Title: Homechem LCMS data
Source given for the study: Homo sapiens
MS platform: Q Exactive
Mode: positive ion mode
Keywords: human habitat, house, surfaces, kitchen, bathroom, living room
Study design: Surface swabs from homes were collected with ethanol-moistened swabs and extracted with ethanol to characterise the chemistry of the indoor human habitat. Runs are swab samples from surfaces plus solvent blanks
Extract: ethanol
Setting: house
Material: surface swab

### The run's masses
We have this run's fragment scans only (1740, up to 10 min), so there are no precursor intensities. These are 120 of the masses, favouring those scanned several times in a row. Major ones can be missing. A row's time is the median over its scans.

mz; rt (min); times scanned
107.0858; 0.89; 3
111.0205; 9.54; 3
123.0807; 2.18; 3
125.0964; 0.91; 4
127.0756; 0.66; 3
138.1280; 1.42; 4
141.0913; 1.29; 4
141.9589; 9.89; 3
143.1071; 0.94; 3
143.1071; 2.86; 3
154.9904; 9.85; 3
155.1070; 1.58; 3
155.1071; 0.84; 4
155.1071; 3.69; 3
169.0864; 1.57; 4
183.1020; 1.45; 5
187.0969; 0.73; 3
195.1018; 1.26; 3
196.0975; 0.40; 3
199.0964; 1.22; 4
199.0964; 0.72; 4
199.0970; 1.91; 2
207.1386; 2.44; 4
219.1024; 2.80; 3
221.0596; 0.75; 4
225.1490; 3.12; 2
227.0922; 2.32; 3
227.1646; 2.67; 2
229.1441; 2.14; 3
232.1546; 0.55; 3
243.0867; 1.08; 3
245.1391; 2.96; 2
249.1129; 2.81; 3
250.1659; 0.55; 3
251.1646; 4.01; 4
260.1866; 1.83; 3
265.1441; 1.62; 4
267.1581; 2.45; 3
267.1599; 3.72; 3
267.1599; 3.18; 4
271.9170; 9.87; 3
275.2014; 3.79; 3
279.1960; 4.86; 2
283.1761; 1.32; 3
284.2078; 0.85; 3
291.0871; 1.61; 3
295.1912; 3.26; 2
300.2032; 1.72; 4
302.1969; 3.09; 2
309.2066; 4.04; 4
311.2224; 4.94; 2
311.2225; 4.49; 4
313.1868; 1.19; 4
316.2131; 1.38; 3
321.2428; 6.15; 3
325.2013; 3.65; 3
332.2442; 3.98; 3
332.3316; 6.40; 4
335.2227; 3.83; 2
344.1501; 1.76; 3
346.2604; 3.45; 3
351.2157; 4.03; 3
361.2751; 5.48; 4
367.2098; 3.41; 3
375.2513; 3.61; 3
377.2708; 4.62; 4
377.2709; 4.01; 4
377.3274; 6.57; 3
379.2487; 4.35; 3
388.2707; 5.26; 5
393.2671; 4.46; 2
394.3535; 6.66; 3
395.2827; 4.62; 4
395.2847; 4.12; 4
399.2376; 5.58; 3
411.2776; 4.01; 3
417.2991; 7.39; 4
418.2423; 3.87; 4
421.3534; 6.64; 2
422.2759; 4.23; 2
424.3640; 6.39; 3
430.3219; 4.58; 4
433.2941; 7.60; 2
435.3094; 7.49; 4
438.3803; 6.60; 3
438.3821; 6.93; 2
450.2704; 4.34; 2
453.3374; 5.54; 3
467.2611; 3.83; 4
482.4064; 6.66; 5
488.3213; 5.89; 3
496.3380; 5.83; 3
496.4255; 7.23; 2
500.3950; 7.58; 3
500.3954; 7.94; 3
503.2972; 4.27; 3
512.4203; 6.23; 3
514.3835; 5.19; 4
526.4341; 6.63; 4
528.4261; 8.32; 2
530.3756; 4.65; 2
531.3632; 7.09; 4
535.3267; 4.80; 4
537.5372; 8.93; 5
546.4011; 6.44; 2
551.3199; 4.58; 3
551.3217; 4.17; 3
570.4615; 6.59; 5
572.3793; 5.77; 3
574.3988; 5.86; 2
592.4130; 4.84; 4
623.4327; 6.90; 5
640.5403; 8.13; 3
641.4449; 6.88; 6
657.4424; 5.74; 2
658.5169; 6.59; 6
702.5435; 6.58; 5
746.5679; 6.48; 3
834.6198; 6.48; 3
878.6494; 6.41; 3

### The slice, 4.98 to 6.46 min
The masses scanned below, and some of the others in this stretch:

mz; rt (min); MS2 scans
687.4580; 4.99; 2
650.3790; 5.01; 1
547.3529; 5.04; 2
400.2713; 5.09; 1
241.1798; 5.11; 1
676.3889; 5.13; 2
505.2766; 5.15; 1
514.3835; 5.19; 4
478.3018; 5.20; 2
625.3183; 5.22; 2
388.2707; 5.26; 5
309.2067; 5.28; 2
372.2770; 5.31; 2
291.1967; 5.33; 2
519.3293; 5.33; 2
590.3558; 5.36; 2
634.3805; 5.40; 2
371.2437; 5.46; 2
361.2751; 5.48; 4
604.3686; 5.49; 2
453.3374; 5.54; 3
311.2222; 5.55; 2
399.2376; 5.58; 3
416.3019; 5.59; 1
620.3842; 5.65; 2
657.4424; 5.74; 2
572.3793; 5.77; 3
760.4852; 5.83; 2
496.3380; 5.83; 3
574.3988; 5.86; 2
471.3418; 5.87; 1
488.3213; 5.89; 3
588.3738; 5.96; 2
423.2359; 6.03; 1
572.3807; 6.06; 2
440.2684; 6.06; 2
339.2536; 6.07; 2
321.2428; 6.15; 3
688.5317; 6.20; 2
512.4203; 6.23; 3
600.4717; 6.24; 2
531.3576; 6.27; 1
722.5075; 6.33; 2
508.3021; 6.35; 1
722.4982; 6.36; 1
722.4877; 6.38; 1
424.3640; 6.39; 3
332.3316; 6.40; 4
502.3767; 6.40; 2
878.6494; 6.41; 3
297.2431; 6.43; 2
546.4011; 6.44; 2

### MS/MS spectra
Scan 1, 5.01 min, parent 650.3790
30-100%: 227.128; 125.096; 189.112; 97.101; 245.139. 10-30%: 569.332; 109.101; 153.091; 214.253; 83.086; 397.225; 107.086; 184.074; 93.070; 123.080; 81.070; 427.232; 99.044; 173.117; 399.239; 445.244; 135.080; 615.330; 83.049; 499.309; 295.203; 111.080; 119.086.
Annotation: Tentative composition C31H56NO13+.
Annotated peaks: 81.070 C6H9+; 83.049 C5H7O+; 83.086 C6H11+; 93.070 C7H9+; 97.101 C7H13+; 99.044 C5H7O2+; 107.086 C8H11+; 109.101 C8H13+; 111.080 C7H11O+; 119.086 C9H11+; 153.091 C9H13O2+; 173.117 C9H17O3+; 189.112 C9H17O4+; 214.253 C14H32N+; 227.128 C12H19O4+; 245.139 C12H21O5+; 397.225 C21H33O7+; 399.239 C21H35O7+; 427.232 C22H35O8+; 445.244 C22H37O9+; 499.309 C30H43O6+; 569.332 C30H49O10+

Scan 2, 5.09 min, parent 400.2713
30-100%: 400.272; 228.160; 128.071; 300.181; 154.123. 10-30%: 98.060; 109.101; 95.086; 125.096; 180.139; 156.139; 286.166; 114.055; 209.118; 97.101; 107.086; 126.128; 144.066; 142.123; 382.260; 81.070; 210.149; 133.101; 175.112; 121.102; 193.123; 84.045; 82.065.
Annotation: Ion C21H38NO6+; neutral C21H37NO6, RDBE 4; structure open.
Annotated peaks: 81.070 C6H9+; 82.065 C5H8N+; 84.045 C4H6NO+; 95.086 C7H11+; 97.101 C7H13+; 98.060 C5H8NO+; 107.086 C8H11+; 109.101 C8H13+; 114.055 C5H8NO2+; 126.128 C8H16N+; 128.071 C6H10NO2+; 133.101 C10H13+; 142.123 C8H16NO+; 144.066 C6H10NO3+; 154.123 C9H16NO+; 156.139 C9H18NO+; 175.112 C12H15O+; 180.139 C11H18NO+; 193.123 C12H17O2+; 209.118 C12H17O3+; 210.149 C12H20NO2+; 228.160 C12H22NO3+; 286.166 C14H24NO5+; 300.181 C15H26NO5+; 382.260 C21H36NO5+ loss of H2O; 400.272 precursor

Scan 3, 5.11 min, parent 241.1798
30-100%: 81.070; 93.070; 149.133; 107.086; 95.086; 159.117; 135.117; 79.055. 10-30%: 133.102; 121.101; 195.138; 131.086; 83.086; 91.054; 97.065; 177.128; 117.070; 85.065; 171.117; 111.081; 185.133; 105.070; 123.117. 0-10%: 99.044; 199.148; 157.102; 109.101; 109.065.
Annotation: Ion formula C14H25O3+; adduct and structure open.
Annotated peaks: 79.055 C6H7+; 81.070 C6H9+; 83.086 C6H11+; 85.065 C5H9O+; 91.054 C7H7+; 93.070 C7H9+; 95.086 C7H11+; 97.065 C6H9O+; 99.044 C5H7O2+; 105.070 C8H9+; 107.086 C8H11+; 109.065 C7H9O+; 109.101 C8H13+; 111.081 C7H11O+; 117.070 C9H9+; 123.117 C9H15+; 131.086 C10H11+; 135.117 C10H15+; 149.133 C11H17+ loss of C3H8O3; 157.102 C12H13+; 159.117 C12H15+; 171.117 C13H15+; 177.128 C12H17O+; 195.138 C12H19O2+ loss of C2H6O

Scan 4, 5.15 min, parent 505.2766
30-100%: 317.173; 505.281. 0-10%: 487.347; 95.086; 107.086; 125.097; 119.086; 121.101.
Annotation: Likely formula C26H42O8 ([M+Na]+, ion C26H42NaO8+).
Annotated peaks: 317.173 C17H26NaO4+; 505.281 precursor

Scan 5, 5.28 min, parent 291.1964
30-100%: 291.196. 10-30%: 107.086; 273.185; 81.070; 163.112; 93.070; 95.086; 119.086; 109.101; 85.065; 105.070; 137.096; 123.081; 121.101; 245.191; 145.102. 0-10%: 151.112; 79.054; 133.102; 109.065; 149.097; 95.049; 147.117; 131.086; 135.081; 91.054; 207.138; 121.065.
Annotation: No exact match. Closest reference: FA 18:4+1O, CCC=CCC1C(=O)C=CC1CCCCCCCC(=O)O ([M+H-H2O]+ 275.2006), shifted by +15.9949 (+O). Ion formula C18H27O3+. The formula is firmer than the structure.
Annotated peaks: 79.054 C6H7+; 81.070 C6H9+; 91.054 C7H7+; 93.070 C7H9+; 95.049 C6H7O+; 95.086 C7H11+; 105.070 C8H9+; 107.086 C8H11+; 109.065 C7H9O+; 109.101 C8H13+; 119.086 C9H11+; 121.065 C8H9O+; 131.086 C10H11+; 133.102 C10H13+; 137.096 C9H13O+; 145.102 C11H13+; 147.117 C11H15+; 149.097 C10H13O+; 151.112 C10H15O+; 163.112 C11H15O+; 207.138 C13H19O2+ loss of C5H8O; 273.185 C18H25O2+ loss of H2O; 291.196 precursor

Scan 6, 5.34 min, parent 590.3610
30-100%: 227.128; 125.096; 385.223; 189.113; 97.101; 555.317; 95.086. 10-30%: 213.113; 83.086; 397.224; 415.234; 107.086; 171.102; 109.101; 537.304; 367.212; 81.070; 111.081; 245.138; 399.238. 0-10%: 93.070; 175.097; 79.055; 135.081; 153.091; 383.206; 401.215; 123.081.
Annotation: Fragments with one fitting formula: 111.081 C7H11O+, 109.101 C8H13+, 107.086 C8H11+, 97.101 C7H13+, 95.086 C7H11+, 93.070 C7H9+, 83.086 C6H11+, 81.070 C6H9+, 79.055 C6H7+. No confident formula. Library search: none.

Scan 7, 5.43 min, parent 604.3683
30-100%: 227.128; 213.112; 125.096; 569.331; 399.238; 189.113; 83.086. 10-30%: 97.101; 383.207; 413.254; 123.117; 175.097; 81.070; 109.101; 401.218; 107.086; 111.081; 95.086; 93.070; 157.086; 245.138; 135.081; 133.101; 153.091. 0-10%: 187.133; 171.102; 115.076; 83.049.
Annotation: Likely formula C30H50O11 ([M+NH4]+, ion C30H54NO11+). Class: Glycerolipids.
Annotated peaks: 81.070 C6H9+; 83.049 C5H7O+; 83.086 C6H11+; 93.070 C7H9+; 95.086 C7H11+; 97.101 C7H13+; 107.086 C8H11+; 109.101 C8H13+; 111.081 C7H11O+; 115.076 C6H11O2+; 123.117 C9H15+; 133.101 C10H13+; 153.091 C9H13O2+; 157.086 C8H13O3+; 171.102 C9H15O3+; 175.097 C8H15O4+; 187.133 C10H19O3+; 189.113 C9H17O4+; 213.112 C11H17O4+; 227.128 C12H19O4+; 245.138 C12H21O5+; 383.207 C20H31O7+; 399.238 C21H35O7+; 401.218 C20H33O8+; 413.254 C22H37O7+; 569.331 C30H49O10+ loss of H2O + NH3

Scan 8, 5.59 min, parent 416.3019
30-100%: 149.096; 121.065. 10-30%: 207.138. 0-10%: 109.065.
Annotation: Tentative composition C22H42NO6+.
Annotated peaks: 109.065 C7H9O+; 121.065 C8H9O+; 149.096 C10H13O+; 207.138 C13H19O2+

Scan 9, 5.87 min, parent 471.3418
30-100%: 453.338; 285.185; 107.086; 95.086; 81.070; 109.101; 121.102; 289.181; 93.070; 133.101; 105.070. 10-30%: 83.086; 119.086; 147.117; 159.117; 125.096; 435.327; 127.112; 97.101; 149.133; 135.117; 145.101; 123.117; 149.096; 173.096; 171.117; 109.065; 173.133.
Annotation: Fragments with one fitting formula: 173.133 C13H17+, 171.117 C13H15+, 159.117 C12H15+, 149.133 C11H17+, 149.096 C10H13O+, 147.117 C11H15+, 145.101 C11H13+, 135.117 C10H15+, 133.101 C10H13+, 123.117 C9H15+, 119.086 C9H11+, 109.101 C8H13+, 107.086 C8H11+, 105.070 C8H9+, 97.101 C7H13+, 95.086 C7H11+, 93.070 C7H9+, 83.086 C6H11+, 81.070 C6H9+. No confident formula. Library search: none.

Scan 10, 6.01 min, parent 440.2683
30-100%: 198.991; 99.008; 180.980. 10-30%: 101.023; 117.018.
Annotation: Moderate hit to Docusate, CCCCC(CC)COC(=O)CC(C(=O)OCC(CC)CCCC)S(=O)(=O)O; C20H38O7S as [M+NH4]+. The formula is firmer than the structure. (Lipids and lipid-like molecules / Fatty Acyls).
Annotated peaks: 99.008 C4H3O3+; 101.023 C4H5O3+; 117.018 C4H5O4+; 180.980 C4H5O6S+; 198.991 C4H7O7S+

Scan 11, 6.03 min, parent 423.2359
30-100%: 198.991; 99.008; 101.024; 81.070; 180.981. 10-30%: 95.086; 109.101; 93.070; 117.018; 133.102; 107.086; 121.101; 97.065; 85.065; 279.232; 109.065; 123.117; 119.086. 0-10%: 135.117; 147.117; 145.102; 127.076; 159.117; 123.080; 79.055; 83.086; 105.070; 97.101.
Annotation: Fragments with one fitting formula: 159.117 C12H15+, 147.117 C11H15+, 145.102 C11H13+, 135.117 C10H15+, 133.102 C10H13+, 123.117 C9H15+, 119.086 C9H11+, 109.101 C8H13+, 109.065 C7H9O+, 107.086 C8H11+, 105.070 C8H9+, 101.024 C4H5O3+, 99.008 C4H3O3+, 97.101 C7H13+, 97.065 C6H9O+, 95.086 C7H11+, 93.070 C7H9+, 85.065 C5H9O+, 83.086 C6H11+, 81.070 C6H9+, 79.055 C6H7+. No confident formula. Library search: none.

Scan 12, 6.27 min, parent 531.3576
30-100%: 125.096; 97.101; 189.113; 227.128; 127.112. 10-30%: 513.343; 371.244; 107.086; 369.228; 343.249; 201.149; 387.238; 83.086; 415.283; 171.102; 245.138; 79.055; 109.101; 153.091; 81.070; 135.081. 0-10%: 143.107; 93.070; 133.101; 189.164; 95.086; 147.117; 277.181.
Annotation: Fragments with one fitting formula: 171.102 C9H15O3+, 133.101 C10H13+, 109.101 C8H13+, 107.086 C8H11+, 97.101 C7H13+, 95.086 C7H11+, 93.070 C7H9+, 83.086 C6H11+, 81.070 C6H9+, 79.055 C6H7+. No confident formula. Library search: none.

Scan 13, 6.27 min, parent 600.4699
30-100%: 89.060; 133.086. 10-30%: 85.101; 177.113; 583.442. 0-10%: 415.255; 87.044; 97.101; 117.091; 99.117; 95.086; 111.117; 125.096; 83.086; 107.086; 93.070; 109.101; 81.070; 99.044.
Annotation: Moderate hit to Polidocanol, O(CCCCCCCCCCCC)CCOCCOCCOCCOCCOCCOCCOCCOCCO; C30H62O10 as [M+NH4]+. The formula is firmer than the structure. The spectrum does not place double bonds or branches. Belongs to Organic oxygen compounds > Organooxygen compounds.
Annotated peaks: 83.086 C6H11+; 85.101 C6H13+; 87.044 C4H7O2+; 89.060 C4H9O2+; 97.101 C7H13+; 99.117 C7H15+; 111.117 C8H15+; 117.091 C6H13O2+; 133.086 C6H13O3+; 177.113 C8H17O4+; 415.255 C18H39O10+; 583.442 C30H63O10+ loss of NH3

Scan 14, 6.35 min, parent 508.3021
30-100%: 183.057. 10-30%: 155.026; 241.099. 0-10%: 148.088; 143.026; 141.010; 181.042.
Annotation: Candidate ion formulas, none certain: C24H47NO8P+ 0.11. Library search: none.

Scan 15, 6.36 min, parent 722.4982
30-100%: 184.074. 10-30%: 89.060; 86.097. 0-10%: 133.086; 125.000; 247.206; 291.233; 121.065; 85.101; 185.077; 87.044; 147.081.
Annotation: Candidate ion formulas, none certain: C37H73NO10P+ 0.75. Under C37H73NO10P+: assigned product ions: 291.233 C19H31O2+, 247.206 C17H27O+, 184.074 C5H15NO4P+, 125.000 C2H6O4P+, 86.097 C5H12N+. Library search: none.

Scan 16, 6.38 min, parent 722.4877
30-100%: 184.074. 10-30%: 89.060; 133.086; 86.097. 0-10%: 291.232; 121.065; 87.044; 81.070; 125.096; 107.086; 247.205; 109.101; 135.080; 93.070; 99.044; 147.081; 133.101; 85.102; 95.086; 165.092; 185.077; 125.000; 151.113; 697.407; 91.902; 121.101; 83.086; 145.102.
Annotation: Fragments with one fitting formula: 133.086 C6H13O3+, 121.065 C8H9O+, 109.101 C8H13+, 107.086 C8H11+, 89.060 C4H9O2+, 87.044 C4H7O2+, 86.097 C5H12N+, 81.070 C6H9+. No confident formula. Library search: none.

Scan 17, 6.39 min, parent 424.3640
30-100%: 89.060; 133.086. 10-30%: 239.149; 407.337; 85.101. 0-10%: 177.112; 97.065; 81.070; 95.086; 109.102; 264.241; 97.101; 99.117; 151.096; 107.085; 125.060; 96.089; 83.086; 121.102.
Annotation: Likely Laureth-5, CCCCCCCCCCCCOCCOCCOCCOCCOCCO or a close isomer (C22H46O6, [M+NH4]+). Class: Organooxygen compounds.
Annotated peaks: 81.070 C6H9+; 85.101 C6H13+; 95.086 C7H11+; 97.065 C6H9O+; 97.101 C7H13+; 99.117 C7H15+; 109.102 C8H13+; 151.096 C6H15O4+; 239.149 C10H23O6+; 407.337 C22H47O6+ loss of NH3

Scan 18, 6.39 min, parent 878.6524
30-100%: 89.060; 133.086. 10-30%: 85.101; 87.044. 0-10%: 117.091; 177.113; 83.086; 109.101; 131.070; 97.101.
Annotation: Fragments with one fitting formula: 117.091 C6H13O2+, 89.060 C4H9O2+, 87.044 C4H7O2+, 85.101 C6H13+. No confident formula. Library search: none.

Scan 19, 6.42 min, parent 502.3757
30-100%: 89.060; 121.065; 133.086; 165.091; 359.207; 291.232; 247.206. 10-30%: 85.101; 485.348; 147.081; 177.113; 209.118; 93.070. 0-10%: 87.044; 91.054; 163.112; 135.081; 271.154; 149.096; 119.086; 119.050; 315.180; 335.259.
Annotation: Likely formula C27H48O7 ([M+NH4]+, ion C27H52NO7+). Class: Benzene and substituted derivatives.
Candidates for C27H48O7 [M+NH4]+, with the chance of each: CCCCCCC(C)(C)c1ccc(OCCOCCOCCOCCOCCOCCO)cc1 0.21; CCCCCCCCCc1ccc(OCCOCCOCCOCCOCCOCCO)cc1 0.14; none of these 0.65
Annotated peaks: 85.101 C6H13+; 87.044 C4H7O2+; 91.054 C7H7+; 93.070 C7H9+; 121.065 C8H9O+; 147.081 C10H11O+; 163.112 C11H15O+; 165.091 C10H13O2+; 209.118 C12H17O3+; 247.206 C17H27O+; 359.207 C18H31O7+; 485.348 C27H49O7+ loss of NH3

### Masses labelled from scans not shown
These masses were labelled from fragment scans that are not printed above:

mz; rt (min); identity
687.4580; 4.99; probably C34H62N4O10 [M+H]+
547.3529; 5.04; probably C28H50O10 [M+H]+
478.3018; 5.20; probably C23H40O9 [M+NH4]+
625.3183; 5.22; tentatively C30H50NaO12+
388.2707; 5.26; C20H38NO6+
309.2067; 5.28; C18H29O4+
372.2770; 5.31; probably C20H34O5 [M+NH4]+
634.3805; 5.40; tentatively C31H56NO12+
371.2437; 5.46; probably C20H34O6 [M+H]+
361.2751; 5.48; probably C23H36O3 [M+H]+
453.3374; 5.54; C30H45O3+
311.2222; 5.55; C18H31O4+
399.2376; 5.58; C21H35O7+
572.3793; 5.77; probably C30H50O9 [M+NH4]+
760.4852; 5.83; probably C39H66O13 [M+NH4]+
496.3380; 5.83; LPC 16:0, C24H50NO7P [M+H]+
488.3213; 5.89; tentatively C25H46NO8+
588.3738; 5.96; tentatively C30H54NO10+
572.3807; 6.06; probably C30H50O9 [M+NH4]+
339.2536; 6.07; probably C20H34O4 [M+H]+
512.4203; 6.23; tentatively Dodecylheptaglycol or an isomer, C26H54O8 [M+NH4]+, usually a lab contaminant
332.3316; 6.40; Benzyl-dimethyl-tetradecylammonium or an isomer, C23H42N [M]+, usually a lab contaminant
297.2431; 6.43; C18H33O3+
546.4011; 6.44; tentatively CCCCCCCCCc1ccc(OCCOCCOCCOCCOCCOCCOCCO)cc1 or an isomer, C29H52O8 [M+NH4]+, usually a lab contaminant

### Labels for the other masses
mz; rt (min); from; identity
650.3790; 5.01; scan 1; tentatively C31H56NO13+
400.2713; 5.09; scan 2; C21H38NO6+
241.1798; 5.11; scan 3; C14H25O3+
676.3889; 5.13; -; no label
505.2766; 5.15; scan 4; probably C26H42O8 [M+Na]+
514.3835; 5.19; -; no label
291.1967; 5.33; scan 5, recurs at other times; C18H27O3+ (perhaps background, or a peak's tail)
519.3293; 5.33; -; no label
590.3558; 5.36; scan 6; no label
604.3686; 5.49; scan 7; probably C30H50O11 [M+NH4]+
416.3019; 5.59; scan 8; tentatively C22H42NO6+
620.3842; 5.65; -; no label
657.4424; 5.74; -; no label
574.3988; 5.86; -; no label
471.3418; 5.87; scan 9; no label
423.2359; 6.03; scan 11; no label
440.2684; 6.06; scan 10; tentatively Docusate or an isomer, C20H38O7S [M+NH4]+, usually a lab contaminant
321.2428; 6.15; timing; probably [M+H-H2O]+ of the molecule that gives 339.2536 (C20H34O4)
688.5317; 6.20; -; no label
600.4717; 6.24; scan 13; tentatively Polidocanol or an isomer, C30H62O10 [M+NH4]+, usually a lab contaminant
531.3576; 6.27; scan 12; no label
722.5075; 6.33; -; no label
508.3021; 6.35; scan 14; no label
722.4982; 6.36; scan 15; no label
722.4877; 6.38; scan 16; no label
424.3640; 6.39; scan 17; likely Laureth-5 or an isomer, C22H46O6 [M+NH4]+, usually a lab contaminant
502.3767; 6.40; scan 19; probably C27H48O7 [M+NH4]+, in a PEG-type series, so probably a contaminant
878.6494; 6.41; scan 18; no label

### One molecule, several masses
- At 6.07 min, 2 masses probably come from one molecule, C20H34O4: 339.2536 [M+H]+ and 321.2428 [M+H-H2O]+.